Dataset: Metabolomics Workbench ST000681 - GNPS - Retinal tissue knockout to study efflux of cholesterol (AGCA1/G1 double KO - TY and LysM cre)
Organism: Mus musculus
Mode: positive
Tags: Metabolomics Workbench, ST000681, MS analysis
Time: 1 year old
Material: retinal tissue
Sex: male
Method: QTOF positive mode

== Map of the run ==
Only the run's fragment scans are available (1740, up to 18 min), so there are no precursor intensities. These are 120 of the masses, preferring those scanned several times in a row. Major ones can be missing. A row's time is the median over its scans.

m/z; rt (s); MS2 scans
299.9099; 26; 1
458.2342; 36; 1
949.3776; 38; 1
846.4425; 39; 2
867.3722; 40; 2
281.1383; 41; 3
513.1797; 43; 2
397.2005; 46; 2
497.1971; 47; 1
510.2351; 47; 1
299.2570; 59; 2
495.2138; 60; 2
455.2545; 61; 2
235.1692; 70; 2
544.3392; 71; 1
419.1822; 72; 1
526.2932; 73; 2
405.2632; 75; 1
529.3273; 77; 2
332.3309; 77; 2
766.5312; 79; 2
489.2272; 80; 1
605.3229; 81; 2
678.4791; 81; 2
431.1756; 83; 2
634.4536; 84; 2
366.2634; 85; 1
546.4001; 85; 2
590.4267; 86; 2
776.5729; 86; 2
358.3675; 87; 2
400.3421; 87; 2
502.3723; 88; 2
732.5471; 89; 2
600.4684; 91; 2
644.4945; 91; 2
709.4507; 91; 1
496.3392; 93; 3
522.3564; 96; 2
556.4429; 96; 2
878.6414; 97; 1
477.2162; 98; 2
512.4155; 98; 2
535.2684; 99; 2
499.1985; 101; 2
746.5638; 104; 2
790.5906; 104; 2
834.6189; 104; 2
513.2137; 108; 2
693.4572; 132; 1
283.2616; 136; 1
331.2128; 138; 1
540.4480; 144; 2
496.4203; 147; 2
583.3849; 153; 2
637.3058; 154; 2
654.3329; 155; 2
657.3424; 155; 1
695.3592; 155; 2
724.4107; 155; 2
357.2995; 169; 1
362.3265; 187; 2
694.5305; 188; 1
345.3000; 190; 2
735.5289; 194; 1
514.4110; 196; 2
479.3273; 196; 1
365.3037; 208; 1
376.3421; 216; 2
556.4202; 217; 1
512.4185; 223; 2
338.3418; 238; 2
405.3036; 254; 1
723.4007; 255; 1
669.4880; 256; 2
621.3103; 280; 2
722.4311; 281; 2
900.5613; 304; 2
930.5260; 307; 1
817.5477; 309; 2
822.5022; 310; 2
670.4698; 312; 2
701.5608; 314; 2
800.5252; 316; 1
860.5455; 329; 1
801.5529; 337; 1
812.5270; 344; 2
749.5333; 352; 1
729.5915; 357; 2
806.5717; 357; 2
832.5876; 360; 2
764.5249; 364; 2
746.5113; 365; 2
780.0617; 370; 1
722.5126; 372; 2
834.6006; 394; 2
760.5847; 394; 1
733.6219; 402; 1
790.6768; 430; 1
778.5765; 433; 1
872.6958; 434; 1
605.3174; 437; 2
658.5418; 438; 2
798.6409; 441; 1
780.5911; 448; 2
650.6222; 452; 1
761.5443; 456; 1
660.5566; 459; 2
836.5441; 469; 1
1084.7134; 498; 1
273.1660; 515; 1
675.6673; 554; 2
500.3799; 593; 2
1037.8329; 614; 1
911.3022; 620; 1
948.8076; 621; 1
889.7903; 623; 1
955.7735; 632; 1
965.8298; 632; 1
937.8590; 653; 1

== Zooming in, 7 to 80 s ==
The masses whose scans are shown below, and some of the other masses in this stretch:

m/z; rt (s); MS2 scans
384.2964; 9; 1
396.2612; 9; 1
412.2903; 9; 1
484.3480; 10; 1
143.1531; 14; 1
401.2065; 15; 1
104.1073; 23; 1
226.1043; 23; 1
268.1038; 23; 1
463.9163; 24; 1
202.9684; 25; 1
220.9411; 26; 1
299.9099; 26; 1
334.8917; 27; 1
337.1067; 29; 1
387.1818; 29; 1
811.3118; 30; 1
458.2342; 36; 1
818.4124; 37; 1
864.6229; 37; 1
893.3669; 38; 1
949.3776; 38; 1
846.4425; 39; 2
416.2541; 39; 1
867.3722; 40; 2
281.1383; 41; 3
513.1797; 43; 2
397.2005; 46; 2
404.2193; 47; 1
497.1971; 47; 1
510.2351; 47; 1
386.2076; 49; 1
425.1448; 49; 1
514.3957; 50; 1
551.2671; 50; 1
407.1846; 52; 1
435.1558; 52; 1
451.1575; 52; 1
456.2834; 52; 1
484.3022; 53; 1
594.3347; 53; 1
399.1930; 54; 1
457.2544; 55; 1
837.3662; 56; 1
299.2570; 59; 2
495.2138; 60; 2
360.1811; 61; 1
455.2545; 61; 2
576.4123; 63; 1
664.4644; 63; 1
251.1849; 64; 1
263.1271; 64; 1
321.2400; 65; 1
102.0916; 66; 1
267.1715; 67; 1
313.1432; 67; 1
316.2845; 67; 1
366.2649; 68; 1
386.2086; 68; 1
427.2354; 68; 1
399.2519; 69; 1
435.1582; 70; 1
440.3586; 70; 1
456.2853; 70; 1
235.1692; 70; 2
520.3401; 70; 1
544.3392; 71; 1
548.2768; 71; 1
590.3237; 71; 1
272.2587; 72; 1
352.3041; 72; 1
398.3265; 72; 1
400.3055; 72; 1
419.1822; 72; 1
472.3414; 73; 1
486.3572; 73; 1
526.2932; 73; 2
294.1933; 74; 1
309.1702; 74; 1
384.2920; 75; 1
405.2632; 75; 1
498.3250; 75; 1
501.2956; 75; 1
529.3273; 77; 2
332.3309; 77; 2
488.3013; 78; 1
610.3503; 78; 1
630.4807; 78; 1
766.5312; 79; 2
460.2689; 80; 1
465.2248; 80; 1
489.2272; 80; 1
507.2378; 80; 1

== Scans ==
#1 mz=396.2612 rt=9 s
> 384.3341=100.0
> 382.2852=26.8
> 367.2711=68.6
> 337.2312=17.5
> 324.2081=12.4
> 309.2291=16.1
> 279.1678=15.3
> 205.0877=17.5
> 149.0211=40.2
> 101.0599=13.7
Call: Small ions: 101.0599 C5H9O2+.

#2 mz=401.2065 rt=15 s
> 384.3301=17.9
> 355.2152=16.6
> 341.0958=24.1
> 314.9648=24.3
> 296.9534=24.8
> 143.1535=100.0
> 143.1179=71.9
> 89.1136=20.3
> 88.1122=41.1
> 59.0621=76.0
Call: Small ions: 143.1535 C8H19N2+, 88.1122 C5H14N+.

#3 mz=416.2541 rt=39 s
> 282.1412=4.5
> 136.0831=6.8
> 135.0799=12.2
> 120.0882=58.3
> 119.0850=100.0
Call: Small ions: 119.0850 C9H11+. Formula candidates: C23H34N3O4+ 0.15.

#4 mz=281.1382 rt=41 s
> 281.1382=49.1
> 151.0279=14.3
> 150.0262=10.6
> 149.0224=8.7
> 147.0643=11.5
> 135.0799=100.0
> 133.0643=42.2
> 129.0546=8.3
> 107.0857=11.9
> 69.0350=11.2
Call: Ion formula C15H21O5+; adduct and structure open.
Peak assignments:
m/z 281.1382 C15H21O5+ (precursor)
m/z 149.0224 C8H5O3+
m/z 147.0643 C6H11O4+
m/z 135.0799 C9H11O+
m/z 133.0643 C9H9O+
m/z 129.0546 C6H9O3+
m/z 107.0857 C8H11+

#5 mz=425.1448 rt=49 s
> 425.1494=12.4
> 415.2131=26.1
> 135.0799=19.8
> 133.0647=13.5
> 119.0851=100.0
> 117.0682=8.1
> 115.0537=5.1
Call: Small ions: 119.0851 C9H11+, 115.0537 C9H7+.

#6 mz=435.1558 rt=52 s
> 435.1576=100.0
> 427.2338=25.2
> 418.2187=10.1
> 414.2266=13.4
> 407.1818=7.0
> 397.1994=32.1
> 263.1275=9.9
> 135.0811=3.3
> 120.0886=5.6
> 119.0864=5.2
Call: Small ions: 135.0811 C9H11O+, 119.0864 C9H11+.

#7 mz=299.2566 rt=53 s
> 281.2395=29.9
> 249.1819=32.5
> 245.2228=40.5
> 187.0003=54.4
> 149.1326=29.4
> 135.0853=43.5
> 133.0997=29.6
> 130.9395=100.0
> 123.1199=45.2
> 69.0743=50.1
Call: Mass differences fit 3 H2O to 245.2228.

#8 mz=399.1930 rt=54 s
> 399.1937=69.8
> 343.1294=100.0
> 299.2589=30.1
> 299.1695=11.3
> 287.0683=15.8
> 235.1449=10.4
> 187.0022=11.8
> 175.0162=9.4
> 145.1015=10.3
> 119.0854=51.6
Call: Mass differences fit C4H8 to 343.1294. Small ions: 145.1015 C11H13+, 119.0854 C9H11+.

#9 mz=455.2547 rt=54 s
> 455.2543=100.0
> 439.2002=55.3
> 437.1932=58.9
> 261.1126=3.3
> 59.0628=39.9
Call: Ion formula C26H35N2O5+; adduct and structure open. This ion alone may not settle the call.

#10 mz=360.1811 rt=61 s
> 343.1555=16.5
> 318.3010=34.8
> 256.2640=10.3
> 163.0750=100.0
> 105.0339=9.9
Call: Tentative composition C20H26NO5+.
Peak assignments:
m/z 343.1555 C20H23O5+
m/z 163.0750 C10H11O2+
m/z 105.0339 C7H5O+

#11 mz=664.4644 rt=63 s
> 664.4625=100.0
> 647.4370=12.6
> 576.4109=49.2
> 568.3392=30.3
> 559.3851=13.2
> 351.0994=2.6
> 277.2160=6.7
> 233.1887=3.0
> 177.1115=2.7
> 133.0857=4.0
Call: Tentative composition C34H66NO11+.
Peak assignments:
m/z 664.4625 C34H66NO11+ (precursor)
m/z 647.4370 C34H63O11+
m/z 576.4109 C30H58NO9+
m/z 559.3851 C30H55O9+
m/z 277.2160 C18H29O2+
m/z 233.1887 C16H25O+
m/z 177.1115 C8H17O4+
m/z 133.0857 C6H13O3+

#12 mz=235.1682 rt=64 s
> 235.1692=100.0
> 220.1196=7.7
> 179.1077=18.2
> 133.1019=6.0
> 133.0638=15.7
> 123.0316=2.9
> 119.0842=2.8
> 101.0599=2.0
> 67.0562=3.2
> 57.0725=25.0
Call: Ion formula C15H23O2+; adduct and structure open. A better scan would help confirm this.

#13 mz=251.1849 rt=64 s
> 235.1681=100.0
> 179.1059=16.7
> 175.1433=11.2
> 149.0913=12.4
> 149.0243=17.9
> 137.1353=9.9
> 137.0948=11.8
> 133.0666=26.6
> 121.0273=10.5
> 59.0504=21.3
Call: No confident match or formula.

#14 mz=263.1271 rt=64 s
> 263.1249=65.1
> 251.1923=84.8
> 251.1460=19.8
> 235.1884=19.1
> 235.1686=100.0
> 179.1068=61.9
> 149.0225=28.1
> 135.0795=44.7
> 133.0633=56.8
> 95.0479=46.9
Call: Unknown.

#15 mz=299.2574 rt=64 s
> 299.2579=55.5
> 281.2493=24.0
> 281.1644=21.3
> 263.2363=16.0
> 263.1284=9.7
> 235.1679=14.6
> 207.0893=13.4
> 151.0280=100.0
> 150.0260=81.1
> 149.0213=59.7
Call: Tentative composition C18H35O3+. A better scan would help confirm this. Some main peaks are unassigned, so the spectrum may be mixed.

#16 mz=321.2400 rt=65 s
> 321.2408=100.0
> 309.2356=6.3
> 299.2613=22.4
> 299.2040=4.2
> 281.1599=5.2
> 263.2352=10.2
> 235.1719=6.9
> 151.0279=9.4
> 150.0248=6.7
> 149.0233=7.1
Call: Tentative composition C18H34NaO3+. This ion alone may not settle the call.

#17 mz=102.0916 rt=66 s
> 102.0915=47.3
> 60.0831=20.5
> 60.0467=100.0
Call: Tentative composition C5H12NO+. Some main peaks are unassigned, so the spectrum may be mixed.

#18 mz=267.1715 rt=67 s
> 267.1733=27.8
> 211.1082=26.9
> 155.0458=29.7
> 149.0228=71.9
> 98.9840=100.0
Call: Likely Tributyl phosphate, CCCCOP(=O)(OCCCC)OCCCC (C12H27O4P, [M+H]+).
Ranked candidates for C12H27O4P [M+H]+:
0.74 Tributyl phosphate, CCCCOP(=O)(OCCCC)OCCCC
0.04 Triisobutyl phosphate, CC(C)COP(=O)(OCC(C)C)OCC(C)C
0.22 something else
Peak assignments:
m/z 267.1733 C12H28O4P+ (precursor)
m/z 211.1082 C8H20O4P+
m/z 155.0458 C4H12O4P+
m/z 98.9840 H4O4P+

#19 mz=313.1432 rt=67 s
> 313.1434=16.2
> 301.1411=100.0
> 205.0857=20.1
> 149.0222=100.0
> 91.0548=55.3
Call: [M+H]+ of C19H20O4; probably Benzyl butyl phthalate, CCCCOC(=O)c1ccccc1C(=O)OCc1ccccc1 or a near isomer.
Ranked candidates for C19H20O4 [M+H]+:
0.22 Benzyl butyl phthalate, CCCCOC(=O)c1ccccc1C(=O)OCc1ccccc1
0.78 something else
Peak assignments:
m/z 313.1434 C19H21O4+ (precursor)
m/z 205.0857 C12H13O3+
m/z 149.0222 C8H5O3+
m/z 91.0548 C7H7+

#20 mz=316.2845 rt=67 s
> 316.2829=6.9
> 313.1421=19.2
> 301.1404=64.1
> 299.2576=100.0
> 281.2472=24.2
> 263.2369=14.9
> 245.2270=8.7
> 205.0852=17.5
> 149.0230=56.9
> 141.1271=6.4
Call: Likely formula C18H34O3 ([M+NH4]+, ion C18H38NO3+).

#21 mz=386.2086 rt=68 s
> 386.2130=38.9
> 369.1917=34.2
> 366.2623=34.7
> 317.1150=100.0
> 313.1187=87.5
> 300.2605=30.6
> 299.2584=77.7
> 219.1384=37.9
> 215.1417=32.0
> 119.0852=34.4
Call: Small ions: 119.0852 C9H11+.

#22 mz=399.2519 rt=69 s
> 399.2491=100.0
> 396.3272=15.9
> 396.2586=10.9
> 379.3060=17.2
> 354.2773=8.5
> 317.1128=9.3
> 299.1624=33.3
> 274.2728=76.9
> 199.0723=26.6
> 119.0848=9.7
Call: Tentative composition C18H40O7P+.

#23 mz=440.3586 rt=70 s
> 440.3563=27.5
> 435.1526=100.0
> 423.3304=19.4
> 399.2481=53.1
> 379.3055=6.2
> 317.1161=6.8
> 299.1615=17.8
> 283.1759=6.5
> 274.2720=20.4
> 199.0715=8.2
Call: Tentative composition C22H50NO7+. A better scan would help confirm this. Some main peaks are unassigned, so the spectrum may be mixed.

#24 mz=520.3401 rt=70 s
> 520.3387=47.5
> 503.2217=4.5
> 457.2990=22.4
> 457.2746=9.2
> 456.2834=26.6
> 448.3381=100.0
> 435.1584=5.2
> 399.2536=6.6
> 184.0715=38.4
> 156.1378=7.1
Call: Ion formula C26H51NO7P+; adduct and structure open. A better scan would help confirm this.

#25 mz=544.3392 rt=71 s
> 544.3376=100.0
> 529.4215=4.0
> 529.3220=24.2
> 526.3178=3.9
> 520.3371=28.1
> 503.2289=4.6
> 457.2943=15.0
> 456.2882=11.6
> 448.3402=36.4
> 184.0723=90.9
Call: Likely formula C28H50NO7P ([M+H]+, ion C28H51NO7P+). Class: Glycerophospholipids.
Peak assignments:
m/z 544.3376 C28H51NO7P+ (precursor)
m/z 456.2882 C24H43NO5P+
m/z 448.3402 C27H46NO4+
m/z 184.0723 C5H15NO4P+

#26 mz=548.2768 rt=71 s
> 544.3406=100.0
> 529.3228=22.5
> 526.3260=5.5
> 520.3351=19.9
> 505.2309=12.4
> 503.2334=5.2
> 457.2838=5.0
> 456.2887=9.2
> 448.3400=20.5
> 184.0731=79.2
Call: Tentative composition C27H44NNaO7P+. This ion alone may not settle the call. Some main peaks are unassigned, so the spectrum may be mixed.

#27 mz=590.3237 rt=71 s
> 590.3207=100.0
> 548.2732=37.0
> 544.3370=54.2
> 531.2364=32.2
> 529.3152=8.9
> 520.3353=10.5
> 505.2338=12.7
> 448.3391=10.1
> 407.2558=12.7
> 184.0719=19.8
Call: Tentative composition C30H50NNaO7P+.
Peak assignments:
m/z 590.3207 C30H50NNaO7P+ (precursor)
m/z 548.2732 C27H44NNaO7P+
m/z 505.2338 C25H39NaO7P+
m/z 184.0719 C10H11NNaO+

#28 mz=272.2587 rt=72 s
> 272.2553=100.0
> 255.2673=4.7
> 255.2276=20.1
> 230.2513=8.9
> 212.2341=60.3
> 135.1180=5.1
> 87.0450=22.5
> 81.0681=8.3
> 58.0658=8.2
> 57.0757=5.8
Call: Small ions: 87.0450 C4H7O2+, 58.0658 C3H8N+.

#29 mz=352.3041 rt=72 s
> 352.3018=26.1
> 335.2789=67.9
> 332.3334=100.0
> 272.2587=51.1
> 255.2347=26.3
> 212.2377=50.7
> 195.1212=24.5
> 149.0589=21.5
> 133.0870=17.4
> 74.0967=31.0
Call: Small ions: 74.0967 C4H12N+.

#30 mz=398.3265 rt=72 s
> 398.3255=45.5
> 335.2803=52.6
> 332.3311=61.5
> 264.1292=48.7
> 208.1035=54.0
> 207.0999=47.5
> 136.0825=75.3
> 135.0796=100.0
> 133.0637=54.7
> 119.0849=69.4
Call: Tentative composition C23H44NO4+.

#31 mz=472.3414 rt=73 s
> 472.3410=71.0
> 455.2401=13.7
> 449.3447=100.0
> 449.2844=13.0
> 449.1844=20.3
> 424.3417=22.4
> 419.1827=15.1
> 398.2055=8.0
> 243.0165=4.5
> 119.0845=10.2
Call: Tentative composition C22H51NO7P+. May be an in-source fragment. Some main peaks are unassigned, so the spectrum may be mixed.

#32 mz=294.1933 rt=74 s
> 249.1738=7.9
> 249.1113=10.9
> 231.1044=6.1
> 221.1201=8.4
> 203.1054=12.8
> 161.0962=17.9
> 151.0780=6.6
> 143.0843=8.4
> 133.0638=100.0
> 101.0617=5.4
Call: Not annotated.

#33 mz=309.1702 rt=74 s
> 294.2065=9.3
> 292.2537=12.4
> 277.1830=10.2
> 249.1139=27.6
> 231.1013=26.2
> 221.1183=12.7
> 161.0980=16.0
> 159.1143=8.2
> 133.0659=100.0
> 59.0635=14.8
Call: Tentative composition C17H25O5+.

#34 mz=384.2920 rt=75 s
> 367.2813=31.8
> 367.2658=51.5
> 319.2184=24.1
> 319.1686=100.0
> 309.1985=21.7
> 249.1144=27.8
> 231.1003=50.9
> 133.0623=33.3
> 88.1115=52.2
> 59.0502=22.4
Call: Mass differences fit NH3 to 367.2658. Small ions: 88.1115 C5H14N+.

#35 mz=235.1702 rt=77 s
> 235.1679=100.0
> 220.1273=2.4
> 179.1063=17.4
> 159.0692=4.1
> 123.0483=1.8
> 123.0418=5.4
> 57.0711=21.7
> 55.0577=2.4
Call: Ion formula C15H23O2+; adduct and structure open. A better scan would help confirm this.

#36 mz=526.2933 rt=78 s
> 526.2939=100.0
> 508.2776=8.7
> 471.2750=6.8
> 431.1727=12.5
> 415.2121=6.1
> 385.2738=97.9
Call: LPE 22:6, C27H44NO7P, [M+H]+; lysophosphatidylethanolamine by its class-specific fragments. Double-bond position and branching are not determined.
Peak assignments:
m/z 526.2939 C27H45NO7P+ (precursor)
m/z 385.2738 C25H37O3+

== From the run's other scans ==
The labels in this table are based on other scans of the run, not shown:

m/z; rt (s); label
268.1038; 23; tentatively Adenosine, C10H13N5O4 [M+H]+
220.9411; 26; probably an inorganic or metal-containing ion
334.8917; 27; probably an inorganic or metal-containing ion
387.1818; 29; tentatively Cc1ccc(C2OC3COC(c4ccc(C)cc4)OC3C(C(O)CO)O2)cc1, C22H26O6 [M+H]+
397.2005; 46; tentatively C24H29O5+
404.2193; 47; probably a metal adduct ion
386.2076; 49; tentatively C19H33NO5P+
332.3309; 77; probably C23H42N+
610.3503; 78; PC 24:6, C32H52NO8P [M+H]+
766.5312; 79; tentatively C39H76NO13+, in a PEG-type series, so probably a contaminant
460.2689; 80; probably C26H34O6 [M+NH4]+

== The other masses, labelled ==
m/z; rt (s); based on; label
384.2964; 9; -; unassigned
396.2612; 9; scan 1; unassigned
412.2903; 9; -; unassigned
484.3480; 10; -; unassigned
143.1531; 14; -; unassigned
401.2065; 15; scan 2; unassigned
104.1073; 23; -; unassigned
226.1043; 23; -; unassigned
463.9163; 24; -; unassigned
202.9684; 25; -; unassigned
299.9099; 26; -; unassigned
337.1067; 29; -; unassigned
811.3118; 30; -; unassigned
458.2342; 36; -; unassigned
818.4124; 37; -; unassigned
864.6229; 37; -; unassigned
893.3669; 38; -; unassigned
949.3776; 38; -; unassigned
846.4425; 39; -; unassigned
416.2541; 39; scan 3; unassigned
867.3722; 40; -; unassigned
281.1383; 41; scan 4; C15H21O5+
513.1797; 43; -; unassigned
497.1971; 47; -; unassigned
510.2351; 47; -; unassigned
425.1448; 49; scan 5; unassigned
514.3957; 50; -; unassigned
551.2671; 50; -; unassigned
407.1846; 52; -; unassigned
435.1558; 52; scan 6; unassigned
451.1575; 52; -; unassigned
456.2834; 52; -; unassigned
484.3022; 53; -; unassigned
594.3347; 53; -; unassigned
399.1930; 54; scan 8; unassigned
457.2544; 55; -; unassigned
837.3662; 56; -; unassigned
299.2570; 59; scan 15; tentatively C18H35O3+ (the spectrum may be mixed)
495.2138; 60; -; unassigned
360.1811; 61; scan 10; tentatively C20H26NO5+
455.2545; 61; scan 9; probably C26H35N2O5+
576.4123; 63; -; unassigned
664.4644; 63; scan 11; tentatively C34H66NO11+
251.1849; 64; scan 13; unassigned
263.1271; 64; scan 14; unassigned
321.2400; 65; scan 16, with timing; probably [M+Na]+ of the molecule that gives 316.2845 (C18H34O3)
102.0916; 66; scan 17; tentatively C5H12NO+ (the spectrum may be mixed)
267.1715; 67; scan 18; likely Tributyl phosphate, C12H27O4P [M+H]+, usually a lab contaminant
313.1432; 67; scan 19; likely Benzyl butyl phthalate or an isomer, C19H20O4 [M+H]+, usually a lab contaminant
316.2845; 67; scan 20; probably C18H34O3 [M+NH4]+
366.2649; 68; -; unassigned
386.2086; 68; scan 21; unassigned
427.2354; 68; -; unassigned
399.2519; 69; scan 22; tentatively C18H40O7P+
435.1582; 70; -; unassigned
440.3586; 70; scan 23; tentatively C22H50NO7+ (the spectrum may be mixed)
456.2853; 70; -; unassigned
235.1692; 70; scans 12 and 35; probably C15H23O2+
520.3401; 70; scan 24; probably C26H51NO7P+
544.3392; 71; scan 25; probably C28H50NO7P [M+H]+
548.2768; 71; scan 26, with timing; probably [M+Na]+ of the molecule that gives 526.2932 (LPE 22:6)
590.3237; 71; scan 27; tentatively C30H50NNaO7P+
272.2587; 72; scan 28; unassigned
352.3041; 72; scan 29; unassigned
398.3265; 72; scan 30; tentatively C23H44NO4+
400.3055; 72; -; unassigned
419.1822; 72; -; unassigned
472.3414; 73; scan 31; tentatively C22H51NO7P+ (the spectrum may be mixed)
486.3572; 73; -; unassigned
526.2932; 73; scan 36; LPE 22:6, C27H44NO7P [M+H]+
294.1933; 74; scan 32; unassigned
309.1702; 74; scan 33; tentatively C17H25O5+
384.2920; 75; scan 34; unassigned
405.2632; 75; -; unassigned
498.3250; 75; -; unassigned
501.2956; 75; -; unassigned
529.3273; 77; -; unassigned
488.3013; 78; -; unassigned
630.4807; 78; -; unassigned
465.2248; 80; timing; probably [M+Na]+ of the molecule that gives 460.2689 (C26H34O6)
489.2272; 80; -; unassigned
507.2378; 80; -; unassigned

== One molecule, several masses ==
- At 67 s, 2 masses probably come from one molecule, C18H34O3: 316.2845 [M+NH4]+ and 321.2400 [M+Na]+.
- At 73 s, 2 masses probably come from one molecule, LPE 22:6 (C27H44NO7P): 526.2932 [M+H]+ and 548.2768 [M+Na]+.
- At 80 s, 2 masses probably come from one molecule, C26H34O6: 460.2689 [M+NH4]+ and 465.2248 [M+Na]+.